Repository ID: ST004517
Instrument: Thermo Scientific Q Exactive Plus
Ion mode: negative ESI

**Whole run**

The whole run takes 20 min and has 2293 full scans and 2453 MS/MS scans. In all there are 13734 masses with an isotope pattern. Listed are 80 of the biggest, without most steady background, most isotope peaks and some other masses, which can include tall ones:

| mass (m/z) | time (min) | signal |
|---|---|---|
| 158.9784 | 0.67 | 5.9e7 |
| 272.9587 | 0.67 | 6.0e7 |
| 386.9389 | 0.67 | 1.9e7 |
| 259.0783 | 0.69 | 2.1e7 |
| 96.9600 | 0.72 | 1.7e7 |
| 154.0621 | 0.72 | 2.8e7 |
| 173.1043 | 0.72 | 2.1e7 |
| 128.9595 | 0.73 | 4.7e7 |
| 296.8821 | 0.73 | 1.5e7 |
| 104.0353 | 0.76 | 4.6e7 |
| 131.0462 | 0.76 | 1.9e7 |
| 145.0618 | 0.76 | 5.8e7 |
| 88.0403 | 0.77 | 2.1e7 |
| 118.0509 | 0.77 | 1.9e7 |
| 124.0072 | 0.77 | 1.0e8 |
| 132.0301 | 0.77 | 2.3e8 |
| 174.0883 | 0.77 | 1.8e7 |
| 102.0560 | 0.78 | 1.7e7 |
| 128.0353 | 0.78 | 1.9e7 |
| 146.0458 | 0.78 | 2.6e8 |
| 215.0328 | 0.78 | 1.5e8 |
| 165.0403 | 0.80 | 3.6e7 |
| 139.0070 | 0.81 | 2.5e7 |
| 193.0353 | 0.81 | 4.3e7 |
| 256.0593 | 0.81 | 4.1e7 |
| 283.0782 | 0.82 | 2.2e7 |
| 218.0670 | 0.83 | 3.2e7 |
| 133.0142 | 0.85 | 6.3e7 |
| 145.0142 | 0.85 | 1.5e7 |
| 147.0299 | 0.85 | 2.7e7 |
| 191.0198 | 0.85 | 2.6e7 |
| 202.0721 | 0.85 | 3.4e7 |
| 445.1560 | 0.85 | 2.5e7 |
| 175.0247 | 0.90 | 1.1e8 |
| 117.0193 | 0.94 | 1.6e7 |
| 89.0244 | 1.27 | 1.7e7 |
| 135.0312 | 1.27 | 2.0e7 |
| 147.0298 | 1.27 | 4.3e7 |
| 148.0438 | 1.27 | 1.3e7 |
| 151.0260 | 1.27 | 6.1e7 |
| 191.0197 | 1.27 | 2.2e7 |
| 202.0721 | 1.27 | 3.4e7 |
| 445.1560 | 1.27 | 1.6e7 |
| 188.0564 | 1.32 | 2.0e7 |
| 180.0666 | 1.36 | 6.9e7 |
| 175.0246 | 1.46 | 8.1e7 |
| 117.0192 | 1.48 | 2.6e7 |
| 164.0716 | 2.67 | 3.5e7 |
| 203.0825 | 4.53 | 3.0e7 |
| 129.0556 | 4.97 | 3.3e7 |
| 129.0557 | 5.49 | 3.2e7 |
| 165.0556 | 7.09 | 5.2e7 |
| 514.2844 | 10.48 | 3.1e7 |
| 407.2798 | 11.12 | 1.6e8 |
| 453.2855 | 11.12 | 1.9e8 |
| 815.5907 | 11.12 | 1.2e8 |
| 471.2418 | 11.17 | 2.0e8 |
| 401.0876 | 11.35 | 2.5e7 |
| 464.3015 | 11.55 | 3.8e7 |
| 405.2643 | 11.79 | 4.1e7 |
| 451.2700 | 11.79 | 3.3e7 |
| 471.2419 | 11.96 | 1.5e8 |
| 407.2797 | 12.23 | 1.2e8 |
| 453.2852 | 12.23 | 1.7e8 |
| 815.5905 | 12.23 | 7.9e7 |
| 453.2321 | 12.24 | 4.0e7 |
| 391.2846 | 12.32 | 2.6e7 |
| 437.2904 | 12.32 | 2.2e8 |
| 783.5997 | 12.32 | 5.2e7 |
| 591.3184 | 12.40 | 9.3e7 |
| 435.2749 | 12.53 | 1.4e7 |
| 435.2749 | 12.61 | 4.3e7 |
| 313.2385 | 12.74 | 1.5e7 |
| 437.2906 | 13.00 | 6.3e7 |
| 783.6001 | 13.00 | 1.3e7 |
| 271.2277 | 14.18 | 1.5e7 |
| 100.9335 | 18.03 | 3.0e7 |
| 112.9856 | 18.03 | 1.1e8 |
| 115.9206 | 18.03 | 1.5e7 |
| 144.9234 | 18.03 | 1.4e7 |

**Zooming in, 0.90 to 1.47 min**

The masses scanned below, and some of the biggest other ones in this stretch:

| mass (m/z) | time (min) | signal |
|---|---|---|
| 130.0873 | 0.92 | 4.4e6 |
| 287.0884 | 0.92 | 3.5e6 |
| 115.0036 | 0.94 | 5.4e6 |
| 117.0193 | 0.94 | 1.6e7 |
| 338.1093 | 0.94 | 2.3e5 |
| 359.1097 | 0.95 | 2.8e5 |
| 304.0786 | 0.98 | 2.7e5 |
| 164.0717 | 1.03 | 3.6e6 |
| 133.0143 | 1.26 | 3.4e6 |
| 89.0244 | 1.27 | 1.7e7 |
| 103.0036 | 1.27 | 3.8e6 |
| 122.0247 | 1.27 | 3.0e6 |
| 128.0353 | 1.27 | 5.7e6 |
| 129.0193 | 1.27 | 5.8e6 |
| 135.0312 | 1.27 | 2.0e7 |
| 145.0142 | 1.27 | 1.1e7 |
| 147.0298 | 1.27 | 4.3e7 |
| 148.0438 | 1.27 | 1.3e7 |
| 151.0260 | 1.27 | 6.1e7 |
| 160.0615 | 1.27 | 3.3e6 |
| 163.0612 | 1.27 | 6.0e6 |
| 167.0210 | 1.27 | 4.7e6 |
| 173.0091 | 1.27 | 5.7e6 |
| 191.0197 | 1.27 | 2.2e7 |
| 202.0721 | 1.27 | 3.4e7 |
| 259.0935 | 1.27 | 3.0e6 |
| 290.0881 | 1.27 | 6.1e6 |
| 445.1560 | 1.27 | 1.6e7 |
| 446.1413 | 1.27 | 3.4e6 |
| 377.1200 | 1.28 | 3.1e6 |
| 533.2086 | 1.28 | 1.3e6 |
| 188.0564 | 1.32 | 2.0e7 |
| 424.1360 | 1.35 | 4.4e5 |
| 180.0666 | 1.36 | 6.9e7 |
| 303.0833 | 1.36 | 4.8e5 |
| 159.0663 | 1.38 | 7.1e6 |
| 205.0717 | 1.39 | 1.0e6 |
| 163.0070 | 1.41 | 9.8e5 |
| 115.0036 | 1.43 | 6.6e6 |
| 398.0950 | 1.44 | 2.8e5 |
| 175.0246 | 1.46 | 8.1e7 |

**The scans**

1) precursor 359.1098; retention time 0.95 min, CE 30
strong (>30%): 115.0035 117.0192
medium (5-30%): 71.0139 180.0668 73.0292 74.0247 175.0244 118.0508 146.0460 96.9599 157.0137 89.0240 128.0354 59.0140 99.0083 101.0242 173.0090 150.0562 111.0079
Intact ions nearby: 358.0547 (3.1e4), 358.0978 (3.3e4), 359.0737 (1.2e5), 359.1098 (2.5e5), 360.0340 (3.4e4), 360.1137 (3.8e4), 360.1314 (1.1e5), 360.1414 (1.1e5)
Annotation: Best ion formula, uncertain: C14H19N2O9-. Another ion of the same compound would help confirm this. Estimated probability 0.79.

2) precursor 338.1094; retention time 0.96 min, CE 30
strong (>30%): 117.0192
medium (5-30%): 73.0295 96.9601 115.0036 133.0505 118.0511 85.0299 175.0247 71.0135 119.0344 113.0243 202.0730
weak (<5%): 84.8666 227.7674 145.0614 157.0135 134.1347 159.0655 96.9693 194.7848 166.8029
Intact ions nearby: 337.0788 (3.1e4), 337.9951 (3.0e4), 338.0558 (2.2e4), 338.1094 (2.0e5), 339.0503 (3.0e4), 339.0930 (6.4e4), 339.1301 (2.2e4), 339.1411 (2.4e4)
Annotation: Best ion formula, uncertain: C12H20NO10-. Estimated probability 0.71.

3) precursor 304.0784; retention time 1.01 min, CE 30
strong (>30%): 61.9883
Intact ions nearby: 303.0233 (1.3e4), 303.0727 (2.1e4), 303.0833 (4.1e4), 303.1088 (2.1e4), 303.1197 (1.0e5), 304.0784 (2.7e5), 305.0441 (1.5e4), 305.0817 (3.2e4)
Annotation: Precursor ion composition C10H14N3O8-; no structure assigned.

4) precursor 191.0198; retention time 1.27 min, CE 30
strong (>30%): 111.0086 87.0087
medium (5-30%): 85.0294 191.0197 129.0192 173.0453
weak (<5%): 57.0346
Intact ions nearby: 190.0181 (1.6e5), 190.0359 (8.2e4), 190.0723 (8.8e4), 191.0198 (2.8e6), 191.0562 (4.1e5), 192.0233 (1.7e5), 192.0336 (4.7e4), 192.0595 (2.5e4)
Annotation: Putatively Citric acid (C6H8O7, [M-H]-): O=C(O)CC(O)(CC(=O)O)C(=O)O. Class: Organic acids and derivatives / Carboxylic acids and derivatives.

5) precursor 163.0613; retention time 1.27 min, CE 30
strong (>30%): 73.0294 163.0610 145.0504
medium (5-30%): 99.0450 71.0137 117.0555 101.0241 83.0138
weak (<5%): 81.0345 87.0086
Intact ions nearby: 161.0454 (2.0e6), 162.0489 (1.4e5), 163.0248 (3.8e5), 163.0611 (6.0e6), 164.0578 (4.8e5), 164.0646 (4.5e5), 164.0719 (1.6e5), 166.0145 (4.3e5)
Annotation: Ion formula C6H11O5-; adduct and structure open. Estimated probability 1.00.

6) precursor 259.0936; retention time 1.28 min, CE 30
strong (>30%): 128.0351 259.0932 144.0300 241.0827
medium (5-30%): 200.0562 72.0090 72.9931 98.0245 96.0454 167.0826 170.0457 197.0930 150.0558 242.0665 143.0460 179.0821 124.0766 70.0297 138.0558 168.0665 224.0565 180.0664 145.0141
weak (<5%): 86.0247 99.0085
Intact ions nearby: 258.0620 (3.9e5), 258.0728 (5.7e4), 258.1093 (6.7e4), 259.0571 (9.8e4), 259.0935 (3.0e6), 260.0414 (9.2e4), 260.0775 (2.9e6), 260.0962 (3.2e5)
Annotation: Ion C10H15N2O6-, likely [M-H]- of C10H16N2O6; structure open. Estimated probability 0.98. Class: Carboxylic acids and derivatives.
Candidates for C10H16N2O6 [M-H]-, with the chance of each:
- NC(CC(O)C(=O)NC1=C(CO)COC1)C(=O)O 0.06
- Oxypinnatanine, NC(CC(O)C(=O)NC1OCC=C1CO)C(=O)O 0.06
- something else 0.88

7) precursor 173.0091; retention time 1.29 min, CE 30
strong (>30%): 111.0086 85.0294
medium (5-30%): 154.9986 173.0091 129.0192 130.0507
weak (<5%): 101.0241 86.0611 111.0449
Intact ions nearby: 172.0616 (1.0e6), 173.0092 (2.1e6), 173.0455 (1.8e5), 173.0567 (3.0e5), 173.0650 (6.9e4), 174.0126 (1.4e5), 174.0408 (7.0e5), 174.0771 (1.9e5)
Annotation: Comes out with scan 4, and together they fit one molecule, C6H8O7, as [M-H]- there and [M-H-H2O]- here. That would make the ion C6H5O6-.
Candidates, with the chance of each:
- 5-oxooxolane-2,3-dicarboxylic acid, O=C1CC(C(=O)O)C(C(=O)O)O1 as [M-H]- 0.13
- Citric acid, O=C(O)CC(O)(CC(=O)O)C(=O)O as [M-H-H2O]- 0.12
- O=C1OC2C(O)C(=O)OC2C1O as [M-H]- 0.06
- 7,8-dihydroxy-2,5-dioxabicyclo[2.2.2]octane-3,6-dione, O=C1OC2C(=O)OC1C(O)C2O as [M-H]- 0.06
- 3-(carboxymethyl)-4-oxooxetane-2-carboxylic acid, O=C(O)CC1C(=O)OC1C(=O)O as [M-H]- 0.05
- something else 0.58

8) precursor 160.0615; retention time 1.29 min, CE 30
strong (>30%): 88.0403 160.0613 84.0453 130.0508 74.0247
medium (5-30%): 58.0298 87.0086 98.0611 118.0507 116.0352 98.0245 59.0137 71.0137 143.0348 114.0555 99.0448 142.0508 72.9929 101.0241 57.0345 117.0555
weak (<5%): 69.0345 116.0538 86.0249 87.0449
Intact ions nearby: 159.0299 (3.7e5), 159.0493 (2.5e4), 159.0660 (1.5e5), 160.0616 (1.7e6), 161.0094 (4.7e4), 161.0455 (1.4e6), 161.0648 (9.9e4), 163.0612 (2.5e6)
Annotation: Ion formula C6H10NO4-; adduct and structure open. Estimated probability 1.00. Class: Carboxylic acids and derivatives.

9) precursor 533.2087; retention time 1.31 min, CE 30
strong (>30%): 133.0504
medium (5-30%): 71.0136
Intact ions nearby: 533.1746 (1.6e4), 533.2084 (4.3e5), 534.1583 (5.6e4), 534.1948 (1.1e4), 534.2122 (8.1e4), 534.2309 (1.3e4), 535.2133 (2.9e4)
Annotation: No confident match or formula.

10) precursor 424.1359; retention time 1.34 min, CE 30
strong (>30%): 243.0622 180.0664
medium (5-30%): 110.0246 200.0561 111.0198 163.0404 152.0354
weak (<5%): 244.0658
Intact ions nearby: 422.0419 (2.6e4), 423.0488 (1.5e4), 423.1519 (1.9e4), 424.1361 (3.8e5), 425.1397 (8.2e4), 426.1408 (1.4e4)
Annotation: Not annotated.

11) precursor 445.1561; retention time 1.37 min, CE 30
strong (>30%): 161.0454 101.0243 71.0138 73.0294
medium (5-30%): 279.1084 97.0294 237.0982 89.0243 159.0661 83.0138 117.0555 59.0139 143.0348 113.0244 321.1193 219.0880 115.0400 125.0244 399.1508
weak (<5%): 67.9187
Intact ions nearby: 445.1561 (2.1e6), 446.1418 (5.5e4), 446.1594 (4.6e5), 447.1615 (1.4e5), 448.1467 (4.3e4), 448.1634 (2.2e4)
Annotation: Ion formula C16H29O14-; adduct and structure open. Estimated probability 0.99. Class: Organooxygen compounds.

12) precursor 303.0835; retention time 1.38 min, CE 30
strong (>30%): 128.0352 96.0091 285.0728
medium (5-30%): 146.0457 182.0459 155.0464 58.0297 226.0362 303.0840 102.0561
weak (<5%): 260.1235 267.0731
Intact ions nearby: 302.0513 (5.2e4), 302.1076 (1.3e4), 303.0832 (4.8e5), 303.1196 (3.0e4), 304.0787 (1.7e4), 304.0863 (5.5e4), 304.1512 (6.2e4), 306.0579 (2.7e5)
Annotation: [M-H]-, C11H16N2O8, CC(=O)NC(CC(=O)O)C(=O)NC(CCC(=O)O)C(=O)O, spaglumic acid [level 2]. Compound class: Organic acids and derivatives / Carboxylic acids and derivatives.

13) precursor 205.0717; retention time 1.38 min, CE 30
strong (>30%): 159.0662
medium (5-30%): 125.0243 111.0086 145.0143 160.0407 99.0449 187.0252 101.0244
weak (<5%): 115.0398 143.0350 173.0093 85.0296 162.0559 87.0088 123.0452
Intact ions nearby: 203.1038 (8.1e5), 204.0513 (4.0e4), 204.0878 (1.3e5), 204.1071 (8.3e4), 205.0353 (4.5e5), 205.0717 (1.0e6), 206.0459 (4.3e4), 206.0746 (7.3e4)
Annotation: Ion formula C8H13O6-; adduct and structure open. Estimated probability 1.00.

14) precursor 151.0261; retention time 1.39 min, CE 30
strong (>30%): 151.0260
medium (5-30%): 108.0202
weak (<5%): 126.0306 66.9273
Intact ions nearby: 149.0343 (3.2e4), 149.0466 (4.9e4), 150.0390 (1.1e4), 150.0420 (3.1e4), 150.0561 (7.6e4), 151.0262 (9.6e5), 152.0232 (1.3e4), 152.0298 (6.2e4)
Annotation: Ion C5H3N4O2-, likely [M-H]- of C5H4N4O2; structure open. Estimated probability 0.98.
Candidates for C5H4N4O2 [M-H]-, with the chance of each:
- Oxypurinol, O=c1nc2[nH][nH]cc-2c(=O)[nH]1 0.41
- something else 0.59

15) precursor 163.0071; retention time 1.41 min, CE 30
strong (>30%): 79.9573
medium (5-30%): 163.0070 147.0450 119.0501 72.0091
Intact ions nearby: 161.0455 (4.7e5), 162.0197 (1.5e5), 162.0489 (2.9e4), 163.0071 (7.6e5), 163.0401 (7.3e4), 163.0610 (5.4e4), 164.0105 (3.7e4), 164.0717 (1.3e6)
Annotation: Best ion formula, uncertain: C5H7O4S-. Estimated probability 0.86.
Candidates for C5H8O4S [M-H]-, with the chance of each:
- 4,4-dimethyl-2,2-dioxooxathiolan-5-one, CC1(C)CS(=O)(=O)OC1=O 0.12
- penta-1,3-dienyl hydrogen sulfate, CC=CC=COS(=O)(=O)O 0.06
- 2-oxopent-3-ene-1-sulfonic acid, CC=CC(=O)CS(=O)(=O)O 0.05
- something else 0.77

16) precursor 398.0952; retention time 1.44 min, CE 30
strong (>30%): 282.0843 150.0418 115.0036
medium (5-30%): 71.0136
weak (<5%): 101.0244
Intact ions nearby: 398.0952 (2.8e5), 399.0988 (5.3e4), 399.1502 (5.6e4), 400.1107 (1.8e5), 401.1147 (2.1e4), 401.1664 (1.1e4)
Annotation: Formula C14H17N5O9 ([M-H]-), rings plus double bonds: 9. No structure assigned.

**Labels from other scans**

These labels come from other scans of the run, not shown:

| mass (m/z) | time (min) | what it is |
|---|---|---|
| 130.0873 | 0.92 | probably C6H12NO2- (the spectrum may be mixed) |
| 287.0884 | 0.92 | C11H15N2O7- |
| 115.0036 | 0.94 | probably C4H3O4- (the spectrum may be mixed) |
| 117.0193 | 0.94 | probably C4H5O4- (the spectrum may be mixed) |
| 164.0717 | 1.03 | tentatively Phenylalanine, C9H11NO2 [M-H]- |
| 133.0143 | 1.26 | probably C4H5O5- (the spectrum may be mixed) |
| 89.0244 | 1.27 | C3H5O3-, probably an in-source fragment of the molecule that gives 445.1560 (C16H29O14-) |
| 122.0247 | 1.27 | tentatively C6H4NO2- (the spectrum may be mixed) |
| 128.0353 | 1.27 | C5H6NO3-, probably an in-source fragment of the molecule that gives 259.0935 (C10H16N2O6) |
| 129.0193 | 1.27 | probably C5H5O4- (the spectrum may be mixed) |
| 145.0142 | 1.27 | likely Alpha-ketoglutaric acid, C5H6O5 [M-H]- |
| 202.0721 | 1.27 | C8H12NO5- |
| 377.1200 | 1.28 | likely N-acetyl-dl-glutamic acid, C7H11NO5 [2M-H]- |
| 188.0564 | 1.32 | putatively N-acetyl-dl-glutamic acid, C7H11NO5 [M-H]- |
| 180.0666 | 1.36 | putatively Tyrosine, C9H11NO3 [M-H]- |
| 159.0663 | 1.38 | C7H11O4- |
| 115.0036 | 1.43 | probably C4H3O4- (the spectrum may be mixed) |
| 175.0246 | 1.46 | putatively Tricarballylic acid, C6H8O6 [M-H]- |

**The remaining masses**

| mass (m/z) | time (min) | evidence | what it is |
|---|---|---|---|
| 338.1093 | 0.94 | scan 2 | tentatively C12H20NO10- |
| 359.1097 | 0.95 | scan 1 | tentatively C14H19N2O9- |
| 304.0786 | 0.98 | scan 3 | C10H14N3O8- |
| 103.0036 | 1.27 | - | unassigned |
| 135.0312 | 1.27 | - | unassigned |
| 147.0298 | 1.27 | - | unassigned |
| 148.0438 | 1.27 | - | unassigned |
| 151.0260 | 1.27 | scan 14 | probably C5H4N4O2 [M-H]- |
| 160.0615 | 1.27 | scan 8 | C6H10NO4- |
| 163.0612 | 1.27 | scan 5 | C6H11O5- |
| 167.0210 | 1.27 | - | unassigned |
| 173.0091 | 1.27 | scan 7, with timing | probably [M-H-H2O]- of the molecule that gives 191.0197 (putatively Citric acid) |
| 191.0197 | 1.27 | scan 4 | putatively Citric acid, C6H8O7 [M-H]- |
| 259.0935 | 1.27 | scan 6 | probably C10H16N2O6 [M-H]- |
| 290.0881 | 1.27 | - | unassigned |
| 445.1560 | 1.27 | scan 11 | C16H29O14- |
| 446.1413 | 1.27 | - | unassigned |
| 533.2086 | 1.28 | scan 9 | unassigned |
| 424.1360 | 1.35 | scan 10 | unassigned |
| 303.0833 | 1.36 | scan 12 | putatively spaglumic acid, C11H16N2O8 [M-H]- |
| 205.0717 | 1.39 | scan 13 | C8H13O6- |
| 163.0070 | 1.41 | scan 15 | tentatively C5H7O4S- |
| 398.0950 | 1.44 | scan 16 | probably C14H17N5O9 [M-H]- |

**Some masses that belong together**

- At 1.27 min, 2 masses probably come from one molecule, putatively Citric acid (C6H8O7): 191.0197 [M-H]- and 173.0091 [M-H-H2O]-.
- At 1.27 min, 2 masses probably come from one molecule, C10H16N2O6: 259.0935 [M-H]- and 128.0353 fragment.